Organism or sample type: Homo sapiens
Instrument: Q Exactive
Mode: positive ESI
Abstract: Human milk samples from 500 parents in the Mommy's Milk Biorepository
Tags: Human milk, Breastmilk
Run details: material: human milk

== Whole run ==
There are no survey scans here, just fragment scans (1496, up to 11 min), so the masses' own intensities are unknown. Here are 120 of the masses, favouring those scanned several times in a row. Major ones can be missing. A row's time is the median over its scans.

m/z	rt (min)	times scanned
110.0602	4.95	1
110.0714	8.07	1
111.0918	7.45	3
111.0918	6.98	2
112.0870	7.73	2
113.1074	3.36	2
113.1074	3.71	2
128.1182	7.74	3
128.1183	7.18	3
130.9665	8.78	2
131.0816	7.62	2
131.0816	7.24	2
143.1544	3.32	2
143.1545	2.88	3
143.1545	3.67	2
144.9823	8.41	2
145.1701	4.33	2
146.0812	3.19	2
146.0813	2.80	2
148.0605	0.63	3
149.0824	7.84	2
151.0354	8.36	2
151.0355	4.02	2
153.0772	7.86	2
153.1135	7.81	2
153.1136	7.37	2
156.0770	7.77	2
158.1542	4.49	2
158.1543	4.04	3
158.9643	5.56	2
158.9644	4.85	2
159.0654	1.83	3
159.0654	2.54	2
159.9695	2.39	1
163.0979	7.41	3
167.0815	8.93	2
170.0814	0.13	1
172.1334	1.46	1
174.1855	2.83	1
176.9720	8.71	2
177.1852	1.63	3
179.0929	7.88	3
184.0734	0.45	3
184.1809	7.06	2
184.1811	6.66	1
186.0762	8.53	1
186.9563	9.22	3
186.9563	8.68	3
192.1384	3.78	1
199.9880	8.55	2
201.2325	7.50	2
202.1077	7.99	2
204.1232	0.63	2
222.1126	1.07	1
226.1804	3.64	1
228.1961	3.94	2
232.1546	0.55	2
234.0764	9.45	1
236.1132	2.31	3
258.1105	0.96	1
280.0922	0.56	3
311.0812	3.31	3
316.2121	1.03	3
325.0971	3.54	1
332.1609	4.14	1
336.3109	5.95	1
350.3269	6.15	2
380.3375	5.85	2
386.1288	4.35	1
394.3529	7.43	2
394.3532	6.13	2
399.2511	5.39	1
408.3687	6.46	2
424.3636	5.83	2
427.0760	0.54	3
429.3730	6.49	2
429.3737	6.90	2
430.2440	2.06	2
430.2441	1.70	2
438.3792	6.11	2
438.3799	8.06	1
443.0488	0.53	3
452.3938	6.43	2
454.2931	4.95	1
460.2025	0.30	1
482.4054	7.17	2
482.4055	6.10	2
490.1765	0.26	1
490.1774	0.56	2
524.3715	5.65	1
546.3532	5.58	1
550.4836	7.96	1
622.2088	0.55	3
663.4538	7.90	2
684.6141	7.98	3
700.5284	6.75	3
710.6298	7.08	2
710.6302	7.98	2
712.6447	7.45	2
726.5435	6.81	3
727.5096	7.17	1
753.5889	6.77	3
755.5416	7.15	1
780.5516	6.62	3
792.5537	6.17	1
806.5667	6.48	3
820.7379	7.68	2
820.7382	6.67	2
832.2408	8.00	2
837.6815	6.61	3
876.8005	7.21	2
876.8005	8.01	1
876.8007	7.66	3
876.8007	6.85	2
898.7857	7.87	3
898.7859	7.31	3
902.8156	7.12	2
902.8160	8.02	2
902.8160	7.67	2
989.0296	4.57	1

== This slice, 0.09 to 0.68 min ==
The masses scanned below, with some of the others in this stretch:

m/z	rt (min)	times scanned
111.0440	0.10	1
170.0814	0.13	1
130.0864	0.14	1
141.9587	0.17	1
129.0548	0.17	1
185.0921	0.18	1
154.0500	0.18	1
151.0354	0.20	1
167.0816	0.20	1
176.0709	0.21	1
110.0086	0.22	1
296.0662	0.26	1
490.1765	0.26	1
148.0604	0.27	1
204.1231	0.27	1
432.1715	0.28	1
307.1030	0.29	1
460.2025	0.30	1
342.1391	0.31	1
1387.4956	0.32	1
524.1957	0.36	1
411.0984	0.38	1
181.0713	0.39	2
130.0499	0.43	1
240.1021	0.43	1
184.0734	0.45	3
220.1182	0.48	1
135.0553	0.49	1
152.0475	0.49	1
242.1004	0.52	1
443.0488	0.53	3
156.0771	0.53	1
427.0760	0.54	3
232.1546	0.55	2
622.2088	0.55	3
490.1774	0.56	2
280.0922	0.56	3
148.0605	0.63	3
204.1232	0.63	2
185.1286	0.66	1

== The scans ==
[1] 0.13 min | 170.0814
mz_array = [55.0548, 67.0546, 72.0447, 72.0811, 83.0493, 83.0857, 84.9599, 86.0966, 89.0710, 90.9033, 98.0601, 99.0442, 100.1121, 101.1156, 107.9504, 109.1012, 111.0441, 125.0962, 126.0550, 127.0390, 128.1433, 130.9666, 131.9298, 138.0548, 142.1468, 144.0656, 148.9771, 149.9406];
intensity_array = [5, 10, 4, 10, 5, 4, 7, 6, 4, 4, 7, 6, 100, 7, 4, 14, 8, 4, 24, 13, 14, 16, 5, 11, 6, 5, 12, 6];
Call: Best ion formula, uncertain: C8H12NO3+. This scan alone may not settle the call. Some main peaks are unassigned, so the spectrum may be mixed.

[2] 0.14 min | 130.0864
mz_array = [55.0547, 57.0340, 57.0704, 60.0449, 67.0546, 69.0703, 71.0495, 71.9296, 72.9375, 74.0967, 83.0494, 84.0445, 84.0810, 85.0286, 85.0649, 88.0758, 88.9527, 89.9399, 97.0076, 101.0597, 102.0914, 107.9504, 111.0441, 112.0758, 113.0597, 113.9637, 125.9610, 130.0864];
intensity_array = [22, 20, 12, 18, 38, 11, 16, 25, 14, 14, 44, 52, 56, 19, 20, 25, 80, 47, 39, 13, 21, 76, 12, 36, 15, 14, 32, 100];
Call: C6H12NO2+; most likely C6H11NO2 as [M+H]+. No structure assigned. (p = 0.82).
Peak assignments: 55.0547 = C4H7+ (C2H5NO2 lost); 57.0340 = C3H5O+ (C3H7NO lost); 57.0704 = C4H9+ (C2H3NO2 lost); 60.0449 = C2H6NO+ (C4H6O lost); 67.0546 = C5H7+ (CH5NO2 lost); 69.0703 = C5H9+ (CH3NO2 lost); 71.0495 = C4H7O+ (C2H5NO lost); 74.0967 = C4H12N+ (C2O2 lost); 83.0494 = C5H7O+ (CH5NO lost); 84.0445 = C4H6NO+ (C2H6O lost); 84.0810 = C5H10N+ (CH2O2 lost); 85.0286 = C4H5O2+ (C2H7N lost); 85.0649 = C5H9O+ (CH3NO lost); 88.0758 = C4H10NO+ (C2H2O lost); 101.0597 = C5H9O2+ (CH3N lost); 102.0914 = C5H12NO+ (CO lost); 112.0758 = C6H10NO+ (H2O lost); 113.0597 = C6H9O2+ (NH3 lost); 130.0864 = C6H12NO2+ (precursor)

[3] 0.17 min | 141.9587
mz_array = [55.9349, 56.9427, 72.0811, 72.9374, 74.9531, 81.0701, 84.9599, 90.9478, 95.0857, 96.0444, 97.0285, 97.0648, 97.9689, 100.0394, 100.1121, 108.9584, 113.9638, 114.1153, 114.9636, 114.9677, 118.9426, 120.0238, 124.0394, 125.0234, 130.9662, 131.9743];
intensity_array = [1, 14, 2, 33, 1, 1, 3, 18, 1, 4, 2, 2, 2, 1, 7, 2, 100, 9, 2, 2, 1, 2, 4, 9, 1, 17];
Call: Likely inorganic or metal-containing ion. (p = 0.80)

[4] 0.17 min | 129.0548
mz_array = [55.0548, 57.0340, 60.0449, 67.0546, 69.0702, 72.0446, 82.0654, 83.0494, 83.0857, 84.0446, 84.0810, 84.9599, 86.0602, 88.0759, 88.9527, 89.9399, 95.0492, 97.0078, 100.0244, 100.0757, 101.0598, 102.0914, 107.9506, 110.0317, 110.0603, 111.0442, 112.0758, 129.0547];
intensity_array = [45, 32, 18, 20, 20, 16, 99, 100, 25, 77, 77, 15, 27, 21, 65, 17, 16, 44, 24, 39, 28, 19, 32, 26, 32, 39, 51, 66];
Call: Precursor loses H2O to 111.0442, CO to 101.0598, CH2O2 to 83.0494, C2H2O3 to 55.0548. Fragments with one fitting formula: 111.0442 C6H7O2+, 101.0598 C5H9O2+, 95.0492 C6H7O+, 84.0446 C4H6NO+, 83.0494 C5H7O+, 72.0446 C3H6NO+, 69.0702 C5H9+, 67.0546 C5H7+, 60.0449 C2H6NO+, 57.0340 C3H5O+, 55.0548 C4H7+.

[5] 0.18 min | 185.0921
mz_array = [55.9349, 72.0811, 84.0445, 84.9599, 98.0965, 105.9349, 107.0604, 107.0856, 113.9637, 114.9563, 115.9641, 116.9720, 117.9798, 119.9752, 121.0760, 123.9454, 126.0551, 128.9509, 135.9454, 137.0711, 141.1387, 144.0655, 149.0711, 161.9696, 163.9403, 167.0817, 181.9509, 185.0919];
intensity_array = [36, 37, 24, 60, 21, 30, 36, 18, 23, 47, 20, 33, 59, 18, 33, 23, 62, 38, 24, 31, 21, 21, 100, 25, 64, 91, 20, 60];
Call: Ion formula C8H13N2O3+; adduct and structure open.

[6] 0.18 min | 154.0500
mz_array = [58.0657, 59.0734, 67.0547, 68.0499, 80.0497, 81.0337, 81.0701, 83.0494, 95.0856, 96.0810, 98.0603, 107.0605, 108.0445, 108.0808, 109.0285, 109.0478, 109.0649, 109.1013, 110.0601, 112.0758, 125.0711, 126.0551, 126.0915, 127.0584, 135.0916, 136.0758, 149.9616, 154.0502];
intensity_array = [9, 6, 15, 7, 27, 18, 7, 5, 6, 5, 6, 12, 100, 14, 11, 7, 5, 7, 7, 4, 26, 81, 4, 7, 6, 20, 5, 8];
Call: C7H8NO3+; most likely C7H7NO3 as [M+H]+. No structure assigned. (p = 0.81).
Peak assignments: 67.0547 = C5H7+ (C2HNO3 lost); 68.0499 = C4H6N+ (C3H2O3 lost); 80.0497 = C5H6N+ (C2H2O3 lost); 81.0337 = C5H5O+ (C2H3NO2 lost); 83.0494 = C5H7O+ (C2HNO2 lost); 98.0603 = C5H8NO+ (C2O2 lost); 108.0445 = C6H6NO+ (CH2O2 lost); 109.0285 = C6H5O2+ (CH3NO lost); 110.0601 = C6H8NO+ (CO2 lost); 126.0551 = C6H8NO2+ (CO lost); 154.0502 = C7H8NO3+ (precursor)

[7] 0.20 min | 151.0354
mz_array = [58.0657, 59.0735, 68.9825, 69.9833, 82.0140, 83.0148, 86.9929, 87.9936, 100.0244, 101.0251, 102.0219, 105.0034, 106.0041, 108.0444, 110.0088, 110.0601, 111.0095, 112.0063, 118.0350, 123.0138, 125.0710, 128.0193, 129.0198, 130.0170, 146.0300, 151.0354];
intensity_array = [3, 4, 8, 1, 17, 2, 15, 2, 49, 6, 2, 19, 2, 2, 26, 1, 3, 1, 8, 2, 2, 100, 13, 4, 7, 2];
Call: Reads as magnesium adduct ion (MgC5H7N2O2+). (p = 0.79)

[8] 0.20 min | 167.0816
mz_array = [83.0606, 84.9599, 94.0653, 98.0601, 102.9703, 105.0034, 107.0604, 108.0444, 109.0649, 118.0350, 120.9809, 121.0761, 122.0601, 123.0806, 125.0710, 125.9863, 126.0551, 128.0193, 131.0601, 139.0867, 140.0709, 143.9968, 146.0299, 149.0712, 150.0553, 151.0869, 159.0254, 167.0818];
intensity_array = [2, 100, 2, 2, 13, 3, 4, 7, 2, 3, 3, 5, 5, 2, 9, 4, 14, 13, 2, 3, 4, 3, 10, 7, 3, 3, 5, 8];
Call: C8H11N2O2+; most likely C8H10N2O2 as [M+H]+. No structure assigned. Some main peaks are unassigned, so the spectrum may be mixed.

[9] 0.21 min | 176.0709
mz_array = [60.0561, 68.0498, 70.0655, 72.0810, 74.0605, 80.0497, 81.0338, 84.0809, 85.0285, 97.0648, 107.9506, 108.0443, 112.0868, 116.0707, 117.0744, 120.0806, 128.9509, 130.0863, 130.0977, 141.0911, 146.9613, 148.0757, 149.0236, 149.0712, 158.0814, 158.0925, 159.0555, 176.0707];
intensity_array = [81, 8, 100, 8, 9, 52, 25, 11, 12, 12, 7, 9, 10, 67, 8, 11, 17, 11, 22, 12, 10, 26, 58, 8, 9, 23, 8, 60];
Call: Ion formula C10H10NO2+; adduct and structure open. This scan alone may not settle the call.

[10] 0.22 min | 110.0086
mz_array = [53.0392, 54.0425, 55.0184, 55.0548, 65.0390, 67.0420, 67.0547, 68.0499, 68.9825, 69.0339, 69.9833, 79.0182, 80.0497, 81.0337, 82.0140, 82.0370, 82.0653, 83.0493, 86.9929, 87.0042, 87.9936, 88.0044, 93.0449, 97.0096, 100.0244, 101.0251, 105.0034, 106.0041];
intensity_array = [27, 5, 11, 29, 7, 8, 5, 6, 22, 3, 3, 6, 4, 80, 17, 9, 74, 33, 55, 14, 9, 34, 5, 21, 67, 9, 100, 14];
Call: Reads as magnesium adduct ion (MgC3H4NO2+). (p = 0.96)

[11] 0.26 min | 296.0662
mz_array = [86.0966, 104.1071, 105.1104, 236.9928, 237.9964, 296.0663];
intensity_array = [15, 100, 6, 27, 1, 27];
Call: [M+K]+ of C8H20NO6P, probably Glycero-3-phosphocholine, C[N+](C)(C)CCOP(=O)([O-])OCC(O)CO. (p = 0.87). Class: Glycerophospholipids.
Peak assignments: 86.0966 = C5H12N+; 104.1071 = C5H14NO+ choline; 236.9928 = C5H11KO6P+ (piece *CCOP(=O)([O-])OCC(O)CO); 296.0663 = C8H20KNO6P+ (precursor)
Chance of each structure for C8H20NO6P [M+K]+: Glycero-3-phosphocholine, C[N+](C)(C)CCOP(=O)([O-])OCC(O)CO, p=0.87; not listed, p=0.13

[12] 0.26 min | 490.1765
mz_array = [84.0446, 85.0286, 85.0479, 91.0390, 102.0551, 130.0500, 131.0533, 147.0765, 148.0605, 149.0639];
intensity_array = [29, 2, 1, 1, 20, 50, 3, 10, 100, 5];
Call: Reads as magnesium adduct ion (MgC17H30N4O11+). (p = 0.56)

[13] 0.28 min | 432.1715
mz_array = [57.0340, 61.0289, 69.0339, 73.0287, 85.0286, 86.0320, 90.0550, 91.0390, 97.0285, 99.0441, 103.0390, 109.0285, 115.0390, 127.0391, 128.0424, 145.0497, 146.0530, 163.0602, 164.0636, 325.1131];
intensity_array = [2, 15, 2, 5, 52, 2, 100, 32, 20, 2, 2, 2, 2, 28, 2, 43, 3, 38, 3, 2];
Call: Best ion formula, uncertain: C15H30NO13+. (p = 0.58).
Peak assignments: 61.0289 = C2H5O2+; 73.0287 = C3H5O2+; 85.0286 = C4H5O2+; 91.0390 = C3H7O3+; 97.0285 = C5H5O2+; 127.0391 = C6H7O3+; 145.0497 = C6H9O4+; 163.0602 = C6H11O5+

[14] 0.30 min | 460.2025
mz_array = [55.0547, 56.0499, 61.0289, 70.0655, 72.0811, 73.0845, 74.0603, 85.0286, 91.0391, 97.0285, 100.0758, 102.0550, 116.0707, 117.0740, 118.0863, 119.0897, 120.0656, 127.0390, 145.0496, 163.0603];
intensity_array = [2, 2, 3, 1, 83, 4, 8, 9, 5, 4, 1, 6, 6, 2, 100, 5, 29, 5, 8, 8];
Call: Candidate ion formulas, none certain: C17H34NO13+, score 0.83. Under C17H34NO13+: peaks explained: 163.0603 C6H11O5+, 145.0496 C6H9O4+, 127.0390 C6H7O3+, 97.0285 C5H5O2+, 91.0391 C3H7O3+, 85.0286 C4H5O2+.

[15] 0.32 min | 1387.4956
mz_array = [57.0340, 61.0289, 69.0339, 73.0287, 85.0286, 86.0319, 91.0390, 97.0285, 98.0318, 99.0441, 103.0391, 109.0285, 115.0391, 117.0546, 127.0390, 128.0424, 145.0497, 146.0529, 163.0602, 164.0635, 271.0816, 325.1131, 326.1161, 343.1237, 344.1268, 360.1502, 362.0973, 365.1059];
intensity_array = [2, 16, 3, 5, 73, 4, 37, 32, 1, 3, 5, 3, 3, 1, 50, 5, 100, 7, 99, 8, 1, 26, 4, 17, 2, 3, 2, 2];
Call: Fragments with one fitting formula: 163.0602 C6H11O5+, 145.0497 C6H9O4+, 127.0390 C6H7O3+, 97.0285 C5H5O2+, 91.0390 C3H7O3+, 85.0286 C4H5O2+, 73.0287 C3H5O2+, 61.0289 C2H5O2+.

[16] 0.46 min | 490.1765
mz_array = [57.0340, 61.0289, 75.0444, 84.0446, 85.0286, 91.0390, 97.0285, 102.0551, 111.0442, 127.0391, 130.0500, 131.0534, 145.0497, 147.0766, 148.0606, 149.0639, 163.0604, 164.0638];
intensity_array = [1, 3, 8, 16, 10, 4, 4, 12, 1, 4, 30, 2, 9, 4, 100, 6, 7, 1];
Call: Reads as magnesium adduct ion (MgC17H30N4O11+). (p = 0.56)

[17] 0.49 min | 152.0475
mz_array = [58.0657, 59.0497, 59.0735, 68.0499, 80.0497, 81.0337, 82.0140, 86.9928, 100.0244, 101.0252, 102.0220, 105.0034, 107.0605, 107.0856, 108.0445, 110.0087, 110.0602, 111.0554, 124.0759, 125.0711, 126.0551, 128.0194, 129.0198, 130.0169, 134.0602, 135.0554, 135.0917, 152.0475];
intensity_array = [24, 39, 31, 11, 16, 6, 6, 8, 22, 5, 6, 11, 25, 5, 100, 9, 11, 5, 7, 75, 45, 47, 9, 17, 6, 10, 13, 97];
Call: Fragments with one fitting formula: 108.0445 C6H6NO+, 81.0337 C5H5O+, 80.0497 C5H6N+, 68.0499 C4H6N+, 59.0497 C3H7O+, 58.0657 C3H8N+.

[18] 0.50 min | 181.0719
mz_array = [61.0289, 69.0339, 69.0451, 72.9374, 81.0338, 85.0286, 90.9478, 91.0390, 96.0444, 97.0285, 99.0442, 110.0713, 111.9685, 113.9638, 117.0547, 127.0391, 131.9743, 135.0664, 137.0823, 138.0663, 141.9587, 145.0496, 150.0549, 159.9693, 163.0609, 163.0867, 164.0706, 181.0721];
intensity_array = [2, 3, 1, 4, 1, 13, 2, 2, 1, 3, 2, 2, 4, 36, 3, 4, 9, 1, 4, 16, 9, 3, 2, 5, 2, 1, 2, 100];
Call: Best ion formula, uncertain: C7H9N4O2+.

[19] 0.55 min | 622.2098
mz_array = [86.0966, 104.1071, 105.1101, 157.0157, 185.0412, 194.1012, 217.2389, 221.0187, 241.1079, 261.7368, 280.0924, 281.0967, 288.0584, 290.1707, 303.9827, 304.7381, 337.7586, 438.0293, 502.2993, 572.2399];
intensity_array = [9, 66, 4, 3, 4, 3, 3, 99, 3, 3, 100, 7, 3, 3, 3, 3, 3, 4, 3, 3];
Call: Fragments with one fitting formula: 104.1071 C5H14NO+, 86.0966 C5H12N+.

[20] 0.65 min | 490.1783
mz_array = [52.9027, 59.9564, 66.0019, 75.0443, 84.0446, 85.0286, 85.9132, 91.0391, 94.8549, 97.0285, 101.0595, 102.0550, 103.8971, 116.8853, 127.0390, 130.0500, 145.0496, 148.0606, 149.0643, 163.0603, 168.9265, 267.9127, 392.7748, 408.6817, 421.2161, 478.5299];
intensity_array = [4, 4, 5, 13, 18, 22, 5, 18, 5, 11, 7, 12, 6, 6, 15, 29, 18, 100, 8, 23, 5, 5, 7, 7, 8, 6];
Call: Fragments with one fitting formula: 163.0603 C6H11O5+, 148.0606 C5H10NO4+, 145.0496 C6H9O4+, 130.0500 C5H8NO3+, 127.0390 C6H7O3+, 102.0550 C4H8NO2+, 101.0595 C5H9O2+, 97.0285 C5H5O2+, 91.0391 C3H7O3+, 85.0286 C4H5O2+, 84.0446 C4H6NO+, 75.0443 C3H7O2+. Candidate ion formulas, none certain: C17H32NO15+, score 0.20.

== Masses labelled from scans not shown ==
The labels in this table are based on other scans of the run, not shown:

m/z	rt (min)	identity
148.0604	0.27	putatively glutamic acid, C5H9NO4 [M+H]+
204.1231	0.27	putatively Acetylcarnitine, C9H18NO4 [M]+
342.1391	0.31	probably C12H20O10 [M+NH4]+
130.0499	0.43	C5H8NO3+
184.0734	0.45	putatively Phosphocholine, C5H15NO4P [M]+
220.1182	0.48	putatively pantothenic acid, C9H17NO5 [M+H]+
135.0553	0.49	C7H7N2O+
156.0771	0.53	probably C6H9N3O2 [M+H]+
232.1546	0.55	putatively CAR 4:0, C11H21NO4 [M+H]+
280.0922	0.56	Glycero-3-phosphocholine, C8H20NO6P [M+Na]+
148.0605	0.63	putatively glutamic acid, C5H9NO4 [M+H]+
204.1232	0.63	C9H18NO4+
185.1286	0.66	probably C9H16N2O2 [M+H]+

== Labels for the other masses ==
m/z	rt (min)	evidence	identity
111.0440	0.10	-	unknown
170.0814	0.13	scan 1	tentatively C8H12NO3+ (the spectrum may be mixed)
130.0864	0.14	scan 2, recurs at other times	probably C6H11NO2 [M+H]+ (perhaps background, or a peak's tail)
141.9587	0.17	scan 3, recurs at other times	probably an inorganic or metal-containing ion (perhaps background, or a peak's tail)
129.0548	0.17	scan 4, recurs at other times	unknown (perhaps background, or a peak's tail)
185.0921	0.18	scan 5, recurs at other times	probably C8H13N2O3+ (perhaps background, or a peak's tail)
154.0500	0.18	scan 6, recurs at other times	probably C7H7NO3 [M+H]+ (perhaps background, or a peak's tail)
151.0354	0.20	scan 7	probably a magnesium adduct ion
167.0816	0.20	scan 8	probably C8H10N2O2 [M+H]+ (the spectrum may be mixed)
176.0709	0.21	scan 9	probably C10H10NO2+
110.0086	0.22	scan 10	probably a magnesium adduct ion
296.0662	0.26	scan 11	likely Glycero-3-phosphocholine, C8H20NO6P [M+K]+
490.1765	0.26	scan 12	probably a magnesium adduct ion
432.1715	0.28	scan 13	tentatively C15H30NO13+
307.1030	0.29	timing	probably [M+H-H2O]+ of the molecule that gives 342.1391 (C12H20O10)
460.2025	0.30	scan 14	unknown
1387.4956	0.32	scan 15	unknown
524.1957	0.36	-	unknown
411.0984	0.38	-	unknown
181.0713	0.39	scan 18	tentatively C7H9N4O2+
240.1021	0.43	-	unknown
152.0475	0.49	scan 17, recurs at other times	unknown (perhaps background, or a peak's tail)
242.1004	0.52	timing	probably [M+Na]+ of the molecule that gives 220.1182 (putatively pantothenic acid)
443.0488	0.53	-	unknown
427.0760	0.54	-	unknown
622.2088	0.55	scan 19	unknown
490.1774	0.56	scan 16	probably a magnesium adduct ion

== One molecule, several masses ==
- At 0.31 min, 2 masses probably come from one molecule, C12H20O10: 342.1391 [M+NH4]+ and 307.1030 [M+H-H2O]+.
- At 0.48 min, 2 masses probably come from one molecule, putatively pantothenic acid (C9H17NO5): 220.1182 [M+H]+ and 242.1004 [M+Na]+.